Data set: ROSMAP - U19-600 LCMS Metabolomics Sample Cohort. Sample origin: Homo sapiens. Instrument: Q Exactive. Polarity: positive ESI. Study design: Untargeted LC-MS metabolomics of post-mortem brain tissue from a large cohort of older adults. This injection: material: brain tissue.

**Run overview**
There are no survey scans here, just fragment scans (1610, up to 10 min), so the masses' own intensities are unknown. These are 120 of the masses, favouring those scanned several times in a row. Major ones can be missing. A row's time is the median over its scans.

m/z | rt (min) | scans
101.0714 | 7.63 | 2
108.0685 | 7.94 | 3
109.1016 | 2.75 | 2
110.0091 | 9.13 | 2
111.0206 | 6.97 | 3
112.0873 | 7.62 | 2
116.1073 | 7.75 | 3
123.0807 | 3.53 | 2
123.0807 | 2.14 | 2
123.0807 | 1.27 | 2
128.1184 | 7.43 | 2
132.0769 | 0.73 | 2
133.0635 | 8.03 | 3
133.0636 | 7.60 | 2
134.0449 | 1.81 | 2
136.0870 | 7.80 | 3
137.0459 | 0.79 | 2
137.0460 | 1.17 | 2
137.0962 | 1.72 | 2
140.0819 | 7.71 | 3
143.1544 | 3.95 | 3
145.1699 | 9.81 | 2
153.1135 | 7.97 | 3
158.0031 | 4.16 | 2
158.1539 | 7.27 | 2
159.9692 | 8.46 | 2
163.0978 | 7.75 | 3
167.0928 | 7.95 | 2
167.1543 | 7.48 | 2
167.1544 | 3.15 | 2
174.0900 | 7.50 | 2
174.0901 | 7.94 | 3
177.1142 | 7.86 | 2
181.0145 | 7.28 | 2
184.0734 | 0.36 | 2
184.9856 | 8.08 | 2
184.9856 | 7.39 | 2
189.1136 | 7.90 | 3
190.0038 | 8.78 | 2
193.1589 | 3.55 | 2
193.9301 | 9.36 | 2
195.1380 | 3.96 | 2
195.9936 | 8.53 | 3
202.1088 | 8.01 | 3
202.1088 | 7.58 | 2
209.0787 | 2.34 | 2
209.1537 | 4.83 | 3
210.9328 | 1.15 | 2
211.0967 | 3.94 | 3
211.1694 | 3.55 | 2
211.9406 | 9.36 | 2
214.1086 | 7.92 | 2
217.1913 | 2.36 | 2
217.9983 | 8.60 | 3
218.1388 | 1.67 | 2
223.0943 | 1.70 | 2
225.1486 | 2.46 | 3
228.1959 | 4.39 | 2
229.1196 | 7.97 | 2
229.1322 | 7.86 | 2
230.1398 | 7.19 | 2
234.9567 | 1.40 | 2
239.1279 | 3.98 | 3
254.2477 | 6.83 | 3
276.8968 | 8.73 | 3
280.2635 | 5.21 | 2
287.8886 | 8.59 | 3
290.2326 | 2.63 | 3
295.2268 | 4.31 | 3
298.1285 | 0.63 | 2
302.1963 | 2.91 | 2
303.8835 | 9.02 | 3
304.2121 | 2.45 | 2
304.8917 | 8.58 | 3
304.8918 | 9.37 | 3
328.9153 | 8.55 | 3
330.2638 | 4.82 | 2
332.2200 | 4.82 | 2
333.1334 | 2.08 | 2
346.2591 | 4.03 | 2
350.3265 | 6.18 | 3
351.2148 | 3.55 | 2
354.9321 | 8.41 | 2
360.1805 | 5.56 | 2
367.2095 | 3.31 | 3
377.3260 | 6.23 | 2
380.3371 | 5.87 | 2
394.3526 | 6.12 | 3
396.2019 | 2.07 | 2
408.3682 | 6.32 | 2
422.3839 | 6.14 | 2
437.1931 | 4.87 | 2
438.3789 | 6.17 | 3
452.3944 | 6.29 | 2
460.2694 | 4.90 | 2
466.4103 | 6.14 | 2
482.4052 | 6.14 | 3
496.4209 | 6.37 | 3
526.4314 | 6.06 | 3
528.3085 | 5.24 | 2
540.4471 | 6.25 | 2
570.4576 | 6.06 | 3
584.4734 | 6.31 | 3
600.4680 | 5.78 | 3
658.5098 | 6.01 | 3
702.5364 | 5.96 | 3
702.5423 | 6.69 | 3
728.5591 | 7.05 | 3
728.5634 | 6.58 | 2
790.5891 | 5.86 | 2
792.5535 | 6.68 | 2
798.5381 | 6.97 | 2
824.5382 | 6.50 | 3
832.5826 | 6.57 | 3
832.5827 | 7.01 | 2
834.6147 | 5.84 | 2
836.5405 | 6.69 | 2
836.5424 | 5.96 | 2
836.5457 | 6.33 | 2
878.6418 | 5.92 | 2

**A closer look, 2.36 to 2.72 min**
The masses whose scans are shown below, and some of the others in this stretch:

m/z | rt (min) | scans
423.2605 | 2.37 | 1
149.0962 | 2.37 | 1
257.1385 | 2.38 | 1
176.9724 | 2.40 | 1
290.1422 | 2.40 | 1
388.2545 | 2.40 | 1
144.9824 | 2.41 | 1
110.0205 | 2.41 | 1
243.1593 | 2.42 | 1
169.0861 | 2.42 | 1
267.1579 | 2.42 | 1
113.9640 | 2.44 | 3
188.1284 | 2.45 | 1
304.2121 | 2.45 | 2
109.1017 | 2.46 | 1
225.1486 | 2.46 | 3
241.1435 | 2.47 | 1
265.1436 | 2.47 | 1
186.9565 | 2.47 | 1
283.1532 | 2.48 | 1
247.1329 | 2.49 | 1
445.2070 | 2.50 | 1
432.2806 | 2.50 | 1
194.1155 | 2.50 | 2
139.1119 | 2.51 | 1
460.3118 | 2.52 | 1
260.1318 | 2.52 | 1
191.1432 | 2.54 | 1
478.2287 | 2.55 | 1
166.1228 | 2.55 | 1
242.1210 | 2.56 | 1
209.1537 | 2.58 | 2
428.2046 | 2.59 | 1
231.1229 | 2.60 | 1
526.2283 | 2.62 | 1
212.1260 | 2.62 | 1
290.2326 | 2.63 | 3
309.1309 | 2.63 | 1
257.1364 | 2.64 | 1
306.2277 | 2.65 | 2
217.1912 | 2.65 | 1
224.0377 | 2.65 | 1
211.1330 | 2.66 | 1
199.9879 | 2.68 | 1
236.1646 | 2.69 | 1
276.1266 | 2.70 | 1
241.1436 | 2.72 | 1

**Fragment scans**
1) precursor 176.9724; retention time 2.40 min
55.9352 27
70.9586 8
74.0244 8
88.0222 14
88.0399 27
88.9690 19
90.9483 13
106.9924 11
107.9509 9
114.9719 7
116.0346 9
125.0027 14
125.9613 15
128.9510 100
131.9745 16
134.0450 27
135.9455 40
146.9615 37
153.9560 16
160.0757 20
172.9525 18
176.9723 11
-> Reads as inorganic or metal-containing ion. Estimated probability 0.80.

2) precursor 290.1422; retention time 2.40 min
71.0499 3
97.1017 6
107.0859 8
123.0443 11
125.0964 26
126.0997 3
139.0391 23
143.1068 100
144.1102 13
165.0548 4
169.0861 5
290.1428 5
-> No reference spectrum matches. Ranked ion formulas (unconfirmed): C13H24NO4S+ 0.78. If right, neutral C13H23NO4S, [M+H]+. If C13H24NO4S+: assigned ions: 169.0861 C9H13O3+, 143.1068 C8H15O2+, 139.0391 C7H7O3+, 125.0964 C8H13O+, 123.0443 C7H7O2+, 107.0859 C8H11+, 97.1017 C7H13+.

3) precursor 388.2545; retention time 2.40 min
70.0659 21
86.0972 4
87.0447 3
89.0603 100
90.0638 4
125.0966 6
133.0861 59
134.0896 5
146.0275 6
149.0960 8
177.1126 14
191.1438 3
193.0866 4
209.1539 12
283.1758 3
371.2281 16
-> Composition C16H38NO9+; not identified further. Estimated probability 0.99. Likely class: Organooxygen compounds.
Annotated peaks:
  89.0603 = C4H9O2+
  125.0966 = C8H13O+
  133.0861 = C6H13O3+
  149.0960 = C10H13O+
  177.1126 = C8H17O4+
  193.0866 = C11H13O3+
  209.1539 = C13H21O2+
  371.2281 = C16H35O9+

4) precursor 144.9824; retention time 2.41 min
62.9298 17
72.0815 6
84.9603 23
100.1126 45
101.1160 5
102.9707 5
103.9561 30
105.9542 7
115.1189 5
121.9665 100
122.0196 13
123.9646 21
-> Reads as inorganic or metal-containing ion. Estimated probability 0.80.

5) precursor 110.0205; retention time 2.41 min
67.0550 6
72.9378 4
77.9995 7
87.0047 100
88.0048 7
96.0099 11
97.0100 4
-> Reads as inorganic or metal-containing ion. This scan alone may not settle the call. Estimated probability 0.89.

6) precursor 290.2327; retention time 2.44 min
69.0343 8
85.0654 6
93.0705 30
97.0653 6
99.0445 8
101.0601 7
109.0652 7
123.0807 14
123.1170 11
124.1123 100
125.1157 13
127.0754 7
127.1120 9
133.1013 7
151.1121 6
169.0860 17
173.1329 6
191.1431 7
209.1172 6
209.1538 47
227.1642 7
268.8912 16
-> Ion formula probably C15H32NO4+. Estimated probability 0.69.
Annotated peaks:
  69.0343 = C4H5O+
  85.0654 = C5H9O+
  93.0705 = C7H9+
  97.0653 = C6H9O+
  99.0445 = C5H7O2+
  101.0601 = C5H9O2+
  109.0652 = C7H9O+
  123.0807 = C8H11O+
  123.1170 = C9H15+
  127.0754 = C7H11O2+
  127.1120 = C8H15O+
  133.1013 = C10H13+
  151.1121 = C10H15O+
  173.1329 = C13H17+
  191.1431 = C13H19O+
  209.1538 = C13H21O2+
  227.1642 = C13H23O3+

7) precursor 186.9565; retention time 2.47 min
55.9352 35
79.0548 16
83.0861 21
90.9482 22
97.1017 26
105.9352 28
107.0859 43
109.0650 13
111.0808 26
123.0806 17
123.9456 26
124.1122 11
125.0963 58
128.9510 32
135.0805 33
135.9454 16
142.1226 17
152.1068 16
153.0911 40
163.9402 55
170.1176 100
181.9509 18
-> Reads as inorganic or metal-containing ion. Estimated probability 0.80.

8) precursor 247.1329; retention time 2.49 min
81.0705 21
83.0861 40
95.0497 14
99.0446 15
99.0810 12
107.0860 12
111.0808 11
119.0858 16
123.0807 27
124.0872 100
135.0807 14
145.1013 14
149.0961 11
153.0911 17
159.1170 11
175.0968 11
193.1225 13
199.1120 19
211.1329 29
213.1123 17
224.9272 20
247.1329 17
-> Composition C15H19O3+; not identified further. Estimated probability 0.99.
Annotated peaks:
  81.0705 = C6H9+
  83.0861 = C6H11+
  95.0497 = C6H7O+
  99.0446 = C5H7O2+
  99.0810 = C6H11O+
  107.0860 = C8H11+
  111.0808 = C7H11O+
  119.0858 = C9H11+
  123.0807 = C8H11O+
  135.0807 = C9H11O+
  145.1013 = C11H13+
  149.0961 = C10H13O+
  153.0911 = C9H13O2+
  159.1170 = C12H15+
  193.1225 = C12H17O2+
  199.1120 = C14H15O+
  247.1329 = precursor

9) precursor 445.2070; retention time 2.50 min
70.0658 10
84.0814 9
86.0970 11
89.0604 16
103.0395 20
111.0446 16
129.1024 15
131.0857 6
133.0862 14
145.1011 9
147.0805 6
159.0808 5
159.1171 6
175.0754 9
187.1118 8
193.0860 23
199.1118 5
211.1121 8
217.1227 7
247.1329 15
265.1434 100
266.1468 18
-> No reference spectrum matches. Formula: undetermined. Neutral losses: C6H12O6 to 265.1434. Small ions: 159.1171 C12H15+, 147.0805 C10H11O+, 133.0862 C6H13O3+, 131.0857 C10H11+, 129.1024 C6H13N2O+, 111.0446 C6H7O2+, 103.0395 C4H7O3+, 89.0604 C4H9O2+, 86.0970 C5H12N+, 84.0814 C5H10N+, 70.0658 C4H8N+.

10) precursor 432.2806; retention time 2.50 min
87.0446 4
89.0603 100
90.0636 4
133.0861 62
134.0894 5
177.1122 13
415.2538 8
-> Likely Nonaethylene glycol, OCCOCCOCCOCCOCCOCCOCCOCCOCCO (C18H38O10, [M+NH4]+). Estimated probability 0.88. Likely class: Organooxygen compounds.
Annotated peaks:
  87.0446 = C4H7O2+
  89.0603 = C4H9O2+
  133.0861 = C6H13O3+
  177.1122 = C8H17O4+
Candidates for C18H38O10 [M+NH4]+, with the chance of each:
  Nonaethylene glycol, OCCOCCOCCOCCOCCOCCOCCOCCOCCO, p=0.88
  other, p=0.12

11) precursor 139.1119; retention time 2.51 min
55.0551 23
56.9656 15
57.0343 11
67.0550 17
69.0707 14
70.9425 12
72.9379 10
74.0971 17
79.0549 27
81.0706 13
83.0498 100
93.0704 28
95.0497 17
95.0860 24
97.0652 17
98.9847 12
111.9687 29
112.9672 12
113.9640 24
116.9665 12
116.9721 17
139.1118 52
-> C9H15O+; most likely C9H14O as [M+H]+. No structure assigned. Estimated probability 0.73.
Annotated peaks:
  55.0551 = C4H7+
  57.0343 = C3H5O+
  67.0550 = C5H7+
  69.0707 = C5H9+
  79.0549 = C6H7+
  81.0706 = C6H9+
  83.0498 = C5H7O+
  93.0704 = C7H9+
  95.0497 = C6H7O+
  95.0860 = C7H11+
  97.0652 = C6H9O+
  139.1118 = precursor
Candidates for C9H14O [M+H]+, with the chance of each:
  nona-1,3,5-trien-1-ol, CCCC=CC=CC=CO, p=0.09
  2-pentylfuran, CCCCCc1ccco1, p=0.05
  other, p=0.86

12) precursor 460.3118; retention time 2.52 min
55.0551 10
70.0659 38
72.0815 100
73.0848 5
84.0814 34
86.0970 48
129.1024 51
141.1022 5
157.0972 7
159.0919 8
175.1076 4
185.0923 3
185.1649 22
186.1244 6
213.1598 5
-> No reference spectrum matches. Formula: undetermined. Small ions: 159.0919 C10H11N2+, 129.1024 C6H13N2O+, 86.0970 C5H12N+, 84.0814 C5H10N+.

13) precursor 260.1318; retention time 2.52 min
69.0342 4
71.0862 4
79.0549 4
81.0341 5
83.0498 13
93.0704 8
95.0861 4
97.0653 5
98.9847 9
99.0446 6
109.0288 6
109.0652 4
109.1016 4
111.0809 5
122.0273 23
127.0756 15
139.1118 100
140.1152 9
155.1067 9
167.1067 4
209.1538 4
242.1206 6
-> C12H22NO3S+; most likely C12H21NO3S as [M+H]+. No structure assigned. Estimated probability 0.79. Likely class: Carboxylic acids and derivatives.
Annotated peaks:
  79.0549 = C6H7+
  81.0341 = C5H5O+
  83.0498 = C5H7O+
  93.0704 = C7H9+
  95.0861 = C7H11+
  97.0653 = C6H9O+
  99.0446 = C5H7O2+
  109.0288 = C6H5O2+
  109.0652 = C7H9O+
  109.1016 = C8H13+
  111.0809 = C7H11O+
  122.0273 = C3H8NO2S+
  127.0756 = C7H11O2+
  139.1118 = C9H15O+
  155.1067 = C9H15O2+

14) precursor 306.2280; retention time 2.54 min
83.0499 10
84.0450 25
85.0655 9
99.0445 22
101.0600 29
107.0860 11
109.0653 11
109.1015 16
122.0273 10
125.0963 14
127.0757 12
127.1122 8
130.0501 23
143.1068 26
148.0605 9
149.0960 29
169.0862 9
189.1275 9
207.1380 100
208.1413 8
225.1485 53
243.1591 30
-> Composition C15H32NO5+; not identified further. Estimated probability 0.93.
Annotated peaks:
  83.0499 = C5H7O+
  85.0655 = C5H9O+
  99.0445 = C5H7O2+
  101.0600 = C5H9O2+
  107.0860 = C8H11+
  109.0653 = C7H9O+
  109.1015 = C8H13+
  125.0963 = C8H13O+
  127.0757 = C7H11O2+
  127.1122 = C8H15O+
  143.1068 = C8H15O2+
  149.0960 = C10H13O+
  189.1275 = C13H17O+
  207.1380 = C13H19O2+
  225.1485 = C13H21O3+
  243.1591 = C13H23O4+

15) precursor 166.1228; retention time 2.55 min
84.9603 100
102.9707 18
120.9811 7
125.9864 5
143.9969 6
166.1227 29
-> Ion formula probably C10H16NO+. Much of the strong signal is not assigned to this ion.

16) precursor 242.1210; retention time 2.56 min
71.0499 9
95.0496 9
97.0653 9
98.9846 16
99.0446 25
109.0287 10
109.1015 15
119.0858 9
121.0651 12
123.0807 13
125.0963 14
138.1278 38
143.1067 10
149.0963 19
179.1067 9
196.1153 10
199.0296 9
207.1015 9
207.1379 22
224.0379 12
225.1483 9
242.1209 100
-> Comes out with scan 13, and together they fit one molecule, C12H21NO3S, as [M+H]+ there and [M+H-H2O]+ here. The ion is then C12H20NO2S+.
Annotated peaks:
  71.0499 = C4H7O+
  95.0496 = C6H7O+
  97.0653 = C6H9O+
  99.0446 = C5H7O2+
  109.0287 = C6H5O2+
  109.1015 = C8H13+
  119.0858 = C9H11+
  121.0651 = C8H9O+
  123.0807 = C8H11O+
  125.0963 = C8H13O+
  138.1278 = C9H16N+
  143.1067 = C8H15O2+
  149.0963 = C10H13O+
  179.1067 = C11H15O2+
  196.1153 = C11H18NS+
  242.1209 = precursor

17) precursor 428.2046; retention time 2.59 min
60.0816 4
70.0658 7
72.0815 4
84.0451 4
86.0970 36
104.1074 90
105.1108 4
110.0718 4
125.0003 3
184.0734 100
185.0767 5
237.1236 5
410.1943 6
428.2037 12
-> Probably LPC 9:1;O2, C17H34NO9P, as [M+H]+. Estimated probability 0.77.
Annotated peaks:
  70.0658 = C4H8N+
  84.0451 = C4H6NO+
  86.0970 = C5H12N+
  104.1074 = C5H14NO+
  184.0734 = C5H15NO4P+
  410.1943 = C17H33NO8P+
  428.2037 = precursor

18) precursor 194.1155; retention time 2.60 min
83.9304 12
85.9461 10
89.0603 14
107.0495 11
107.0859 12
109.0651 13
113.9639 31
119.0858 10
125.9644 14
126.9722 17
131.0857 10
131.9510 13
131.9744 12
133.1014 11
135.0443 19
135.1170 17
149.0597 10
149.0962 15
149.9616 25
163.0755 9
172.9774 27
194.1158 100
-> Reads as inorganic or metal-containing ion. This scan alone may not settle the call. Estimated probability 0.78.

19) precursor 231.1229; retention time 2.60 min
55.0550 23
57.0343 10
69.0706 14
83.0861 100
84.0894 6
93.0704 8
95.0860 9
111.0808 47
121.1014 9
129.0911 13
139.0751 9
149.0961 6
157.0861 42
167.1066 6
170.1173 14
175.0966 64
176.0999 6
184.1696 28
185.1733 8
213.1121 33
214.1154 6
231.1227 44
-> C11H19O5+; most likely C11H18O5 as [M+H]+. No structure assigned. Estimated probability 0.87.
Annotated peaks:
  55.0550 = C4H7+
  57.0343 = C3H5O+
  69.0706 = C5H9+
  83.0861 = C6H11+
  93.0704 = C7H9+
  95.0860 = C7H11+
  111.0808 = C7H11O+
  121.1014 = C9H13+
  129.0911 = C7H13O2+
  139.0751 = C8H11O2+
  149.0961 = C10H13O+
  157.0861 = C8H13O3+
  167.1066 = C10H15O2+
  175.0966 = C8H15O4+
  213.1121 = C11H17O4+
  231.1227 = precursor
Candidates for C11H18O5 [M+H]+, with the chance of each:
  8-(oxiran-2-ylmethoxy)-8-oxooctanoic acid, O=C(O)CCCCCCC(=O)OCC1CO1, p=0.28
  other, p=0.72

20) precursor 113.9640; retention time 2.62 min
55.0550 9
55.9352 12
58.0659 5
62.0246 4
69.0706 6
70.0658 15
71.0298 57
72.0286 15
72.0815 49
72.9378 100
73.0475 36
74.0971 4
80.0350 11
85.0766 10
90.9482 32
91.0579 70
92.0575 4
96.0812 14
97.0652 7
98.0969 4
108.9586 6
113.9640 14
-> Probably not a sample metabolite as such: iron adduct ion, FeC2H4NO+. This scan alone may not settle the call. Estimated probability 0.95.

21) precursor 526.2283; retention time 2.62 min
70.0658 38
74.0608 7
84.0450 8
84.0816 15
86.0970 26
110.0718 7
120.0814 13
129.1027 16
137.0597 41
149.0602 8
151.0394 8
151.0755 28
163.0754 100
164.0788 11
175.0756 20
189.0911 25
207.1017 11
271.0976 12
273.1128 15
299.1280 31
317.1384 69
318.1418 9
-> Composition C25H36NO11+; not identified further. Estimated probability 1.00.
Annotated peaks:
  137.0597 = C8H9O2+
  149.0602 = C9H9O2+
  151.0394 = C8H7O3+
  151.0755 = C9H11O2+
  163.0754 = C10H11O2+
  175.0756 = C11H11O2+
  189.0911 = C12H13O2+
  207.1017 = C12H15O3+
  271.0976 = C16H15O4+
  273.1128 = C16H17O4+
  299.1280 = C18H19O4+
  317.1384 = C18H21O5+

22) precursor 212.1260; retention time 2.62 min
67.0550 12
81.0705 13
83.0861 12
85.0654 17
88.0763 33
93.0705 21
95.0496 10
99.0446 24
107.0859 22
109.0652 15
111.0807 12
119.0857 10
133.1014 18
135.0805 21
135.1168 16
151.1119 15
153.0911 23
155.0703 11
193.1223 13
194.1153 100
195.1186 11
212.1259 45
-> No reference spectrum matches. Ranked ion formulas (unconfirmed): C9H19NNaO3+ 0.28. Neutral losses: H2O to 194.1153. Small ions: 88.0763 C4H10NO+, 85.0654 C5H9O+, 83.0861 C6H11+.

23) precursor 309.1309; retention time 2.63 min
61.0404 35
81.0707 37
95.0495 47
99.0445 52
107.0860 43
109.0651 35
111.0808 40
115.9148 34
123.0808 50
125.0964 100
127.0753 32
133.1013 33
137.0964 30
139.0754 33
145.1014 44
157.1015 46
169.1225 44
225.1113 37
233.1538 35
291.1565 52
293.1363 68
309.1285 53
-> C14H22NaO6+; most likely C14H22O6 as [M+Na]+. No structure assigned. Estimated probability 0.92. Likely class: Benzene and substituted derivatives. This scan alone may not settle the call.
Annotated peaks:
  81.0707 = C6H9+
  95.0495 = C6H7O+
  99.0445 = C5H7O2+
  107.0860 = C8H11+
  109.0651 = C7H9O+
  111.0808 = C7H11O+
  123.0808 = C8H11O+
  125.0964 = C8H13O+
  127.0753 = C7H11O2+
  133.1013 = C10H13+
  137.0964 = C9H13O+
  139.0754 = C8H11O2+
  145.1014 = C11H13+
  157.1015 = C12H13+
  169.1225 = C10H17O2+
  225.1113 = C10H18NaO4+
  309.1285 = precursor
Candidates for C14H22O6 [M+Na]+, with the chance of each:
  COc1cc(CCCO)cc(OC)c1OC(CO)CO, p=0.46
  other, p=0.54

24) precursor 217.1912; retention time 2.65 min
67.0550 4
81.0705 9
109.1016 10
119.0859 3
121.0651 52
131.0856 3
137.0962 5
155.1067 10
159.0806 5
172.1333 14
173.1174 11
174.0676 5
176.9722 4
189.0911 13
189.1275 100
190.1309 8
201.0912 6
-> Ion formula probably C11H25N2O2+. Another ion of the same compound would help confirm this. Much of the strong signal is not assigned to this ion.

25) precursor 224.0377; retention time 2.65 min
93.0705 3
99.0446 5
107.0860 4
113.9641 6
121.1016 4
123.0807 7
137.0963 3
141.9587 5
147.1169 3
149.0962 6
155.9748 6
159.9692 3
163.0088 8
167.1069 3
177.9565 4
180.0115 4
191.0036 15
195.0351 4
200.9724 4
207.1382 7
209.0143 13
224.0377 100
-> C10H10NO3S+; most likely C10H9NO3S as [M+H]+. No structure assigned. Estimated probability 0.85.
Annotated peaks:
  93.0705 = C7H9+
  99.0446 = C5H7O2+
  113.9641 = C3NO2S+
  163.0088 = C8H5NOS+•
  180.0115 = C8H6NO2S+
  191.0036 = C9H5NO2S+•
  195.0351 = C9H9NO2S+•
  209.0143 = C9H7NO3S+•
  224.0377 = precursor

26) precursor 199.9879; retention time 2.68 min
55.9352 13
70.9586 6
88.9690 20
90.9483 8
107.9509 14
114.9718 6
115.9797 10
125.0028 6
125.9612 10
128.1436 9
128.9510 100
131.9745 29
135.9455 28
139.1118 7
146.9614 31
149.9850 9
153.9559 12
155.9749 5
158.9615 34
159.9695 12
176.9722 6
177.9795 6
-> Reads as inorganic or metal-containing ion. Estimated probability 0.80.

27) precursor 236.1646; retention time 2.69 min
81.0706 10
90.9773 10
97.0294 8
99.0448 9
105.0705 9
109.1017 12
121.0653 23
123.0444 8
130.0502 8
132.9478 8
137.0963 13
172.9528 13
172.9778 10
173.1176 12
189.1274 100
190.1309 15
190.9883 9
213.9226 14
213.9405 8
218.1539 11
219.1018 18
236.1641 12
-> [M+H]+ of C14H21NO2; best candidate, uncertain: N-Bisdesmethyl Tramadol, COc1cccc(C2(O)CCCCC2CN)c1. Estimated probability 0.63.
Annotated peaks:
  81.0706 = C6H9+
  97.0294 = C5H5O2+
  99.0448 = C5H7O2+
  105.0705 = C8H9+
  109.1017 = C8H13+
  121.0653 = C8H9O+
  123.0444 = C7H7O2+
  137.0963 = C9H13O+
  189.1274 = C13H17O+
  218.1539 = C14H20NO+
  236.1641 = precursor
Candidates for C14H21NO2 [M+H]+, with the chance of each:
  N-Bisdesmethyl Tramadol, COc1cccc(C2(O)CCCCC2CN)c1, p=0.63
  other, p=0.37

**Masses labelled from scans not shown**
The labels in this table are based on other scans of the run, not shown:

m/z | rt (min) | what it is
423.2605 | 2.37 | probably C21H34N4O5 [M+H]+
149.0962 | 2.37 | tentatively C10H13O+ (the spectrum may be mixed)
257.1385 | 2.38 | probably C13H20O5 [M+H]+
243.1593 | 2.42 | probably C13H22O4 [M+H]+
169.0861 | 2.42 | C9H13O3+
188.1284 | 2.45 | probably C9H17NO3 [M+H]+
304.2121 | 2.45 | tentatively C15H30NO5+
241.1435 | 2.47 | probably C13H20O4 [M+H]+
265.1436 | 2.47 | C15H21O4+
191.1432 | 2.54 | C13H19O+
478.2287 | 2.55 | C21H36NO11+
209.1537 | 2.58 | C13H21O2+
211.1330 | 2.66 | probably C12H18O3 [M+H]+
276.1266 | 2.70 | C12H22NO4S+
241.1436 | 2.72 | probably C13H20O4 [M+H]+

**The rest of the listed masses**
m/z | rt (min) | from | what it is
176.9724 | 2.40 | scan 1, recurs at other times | probably an inorganic or metal-containing ion (perhaps background, or a peak's tail)
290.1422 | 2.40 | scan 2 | unknown
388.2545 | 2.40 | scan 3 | C16H38NO9+
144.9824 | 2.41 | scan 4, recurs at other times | probably an inorganic or metal-containing ion (perhaps background, or a peak's tail)
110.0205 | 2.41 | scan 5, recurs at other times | probably an inorganic or metal-containing ion (perhaps background, or a peak's tail)
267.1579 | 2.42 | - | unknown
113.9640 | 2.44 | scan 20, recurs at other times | probably an iron adduct ion (perhaps background, or a peak's tail)
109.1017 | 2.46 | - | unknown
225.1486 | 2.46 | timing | probably [M+H-H2O]+ of the molecule that gives 243.1593 (C13H22O4)
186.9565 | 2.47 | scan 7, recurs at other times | probably an inorganic or metal-containing ion (perhaps background, or a peak's tail)
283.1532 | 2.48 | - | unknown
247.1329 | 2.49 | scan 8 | C15H19O3+
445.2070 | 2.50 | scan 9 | unknown
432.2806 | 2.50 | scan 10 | likely Nonaethylene glycol, C18H38O10 [M+NH4]+, usually a lab contaminant
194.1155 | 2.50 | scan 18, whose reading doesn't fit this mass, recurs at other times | unknown (perhaps background, or a peak's tail)
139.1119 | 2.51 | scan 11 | probably C9H14O [M+H]+
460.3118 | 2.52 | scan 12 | unknown
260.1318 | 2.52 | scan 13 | probably C12H21NO3S [M+H]+
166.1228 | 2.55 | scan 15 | tentatively C10H16NO+ (the spectrum may be mixed)
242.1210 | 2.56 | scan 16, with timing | probably [M+H-H2O]+ of the molecule that gives 260.1318 (C12H21NO3S)
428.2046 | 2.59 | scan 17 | likely LPC 9:1;O2, C17H34NO9P [M+H]+
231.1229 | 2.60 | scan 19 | probably C11H18O5 [M+H]+
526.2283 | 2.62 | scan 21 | C25H36NO11+
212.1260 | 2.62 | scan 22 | unknown
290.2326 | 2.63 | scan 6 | tentatively C15H32NO4+
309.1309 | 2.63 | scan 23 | probably C14H22O6 [M+Na]+
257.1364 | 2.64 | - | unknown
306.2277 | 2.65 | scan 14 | C15H32NO5+
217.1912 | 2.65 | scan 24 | tentatively C11H25N2O2+ (the spectrum may be mixed)
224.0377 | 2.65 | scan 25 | probably C10H9NO3S [M+H]+
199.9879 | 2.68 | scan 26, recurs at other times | probably an inorganic or metal-containing ion (perhaps background, or a peak's tail)
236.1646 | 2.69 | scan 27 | tentatively N-Bisdesmethyl Tramadol, C14H21NO2 [M+H]+

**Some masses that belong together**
- At 2.42 min, 2 masses probably come from one molecule, C13H22O4: 243.1593 [M+H]+ and 225.1486 [M+H-H2O]+.
- At 2.52 min, 2 masses probably come from one molecule, C12H21NO3S: 260.1318 [M+H]+ and 242.1210 [M+H-H2O]+.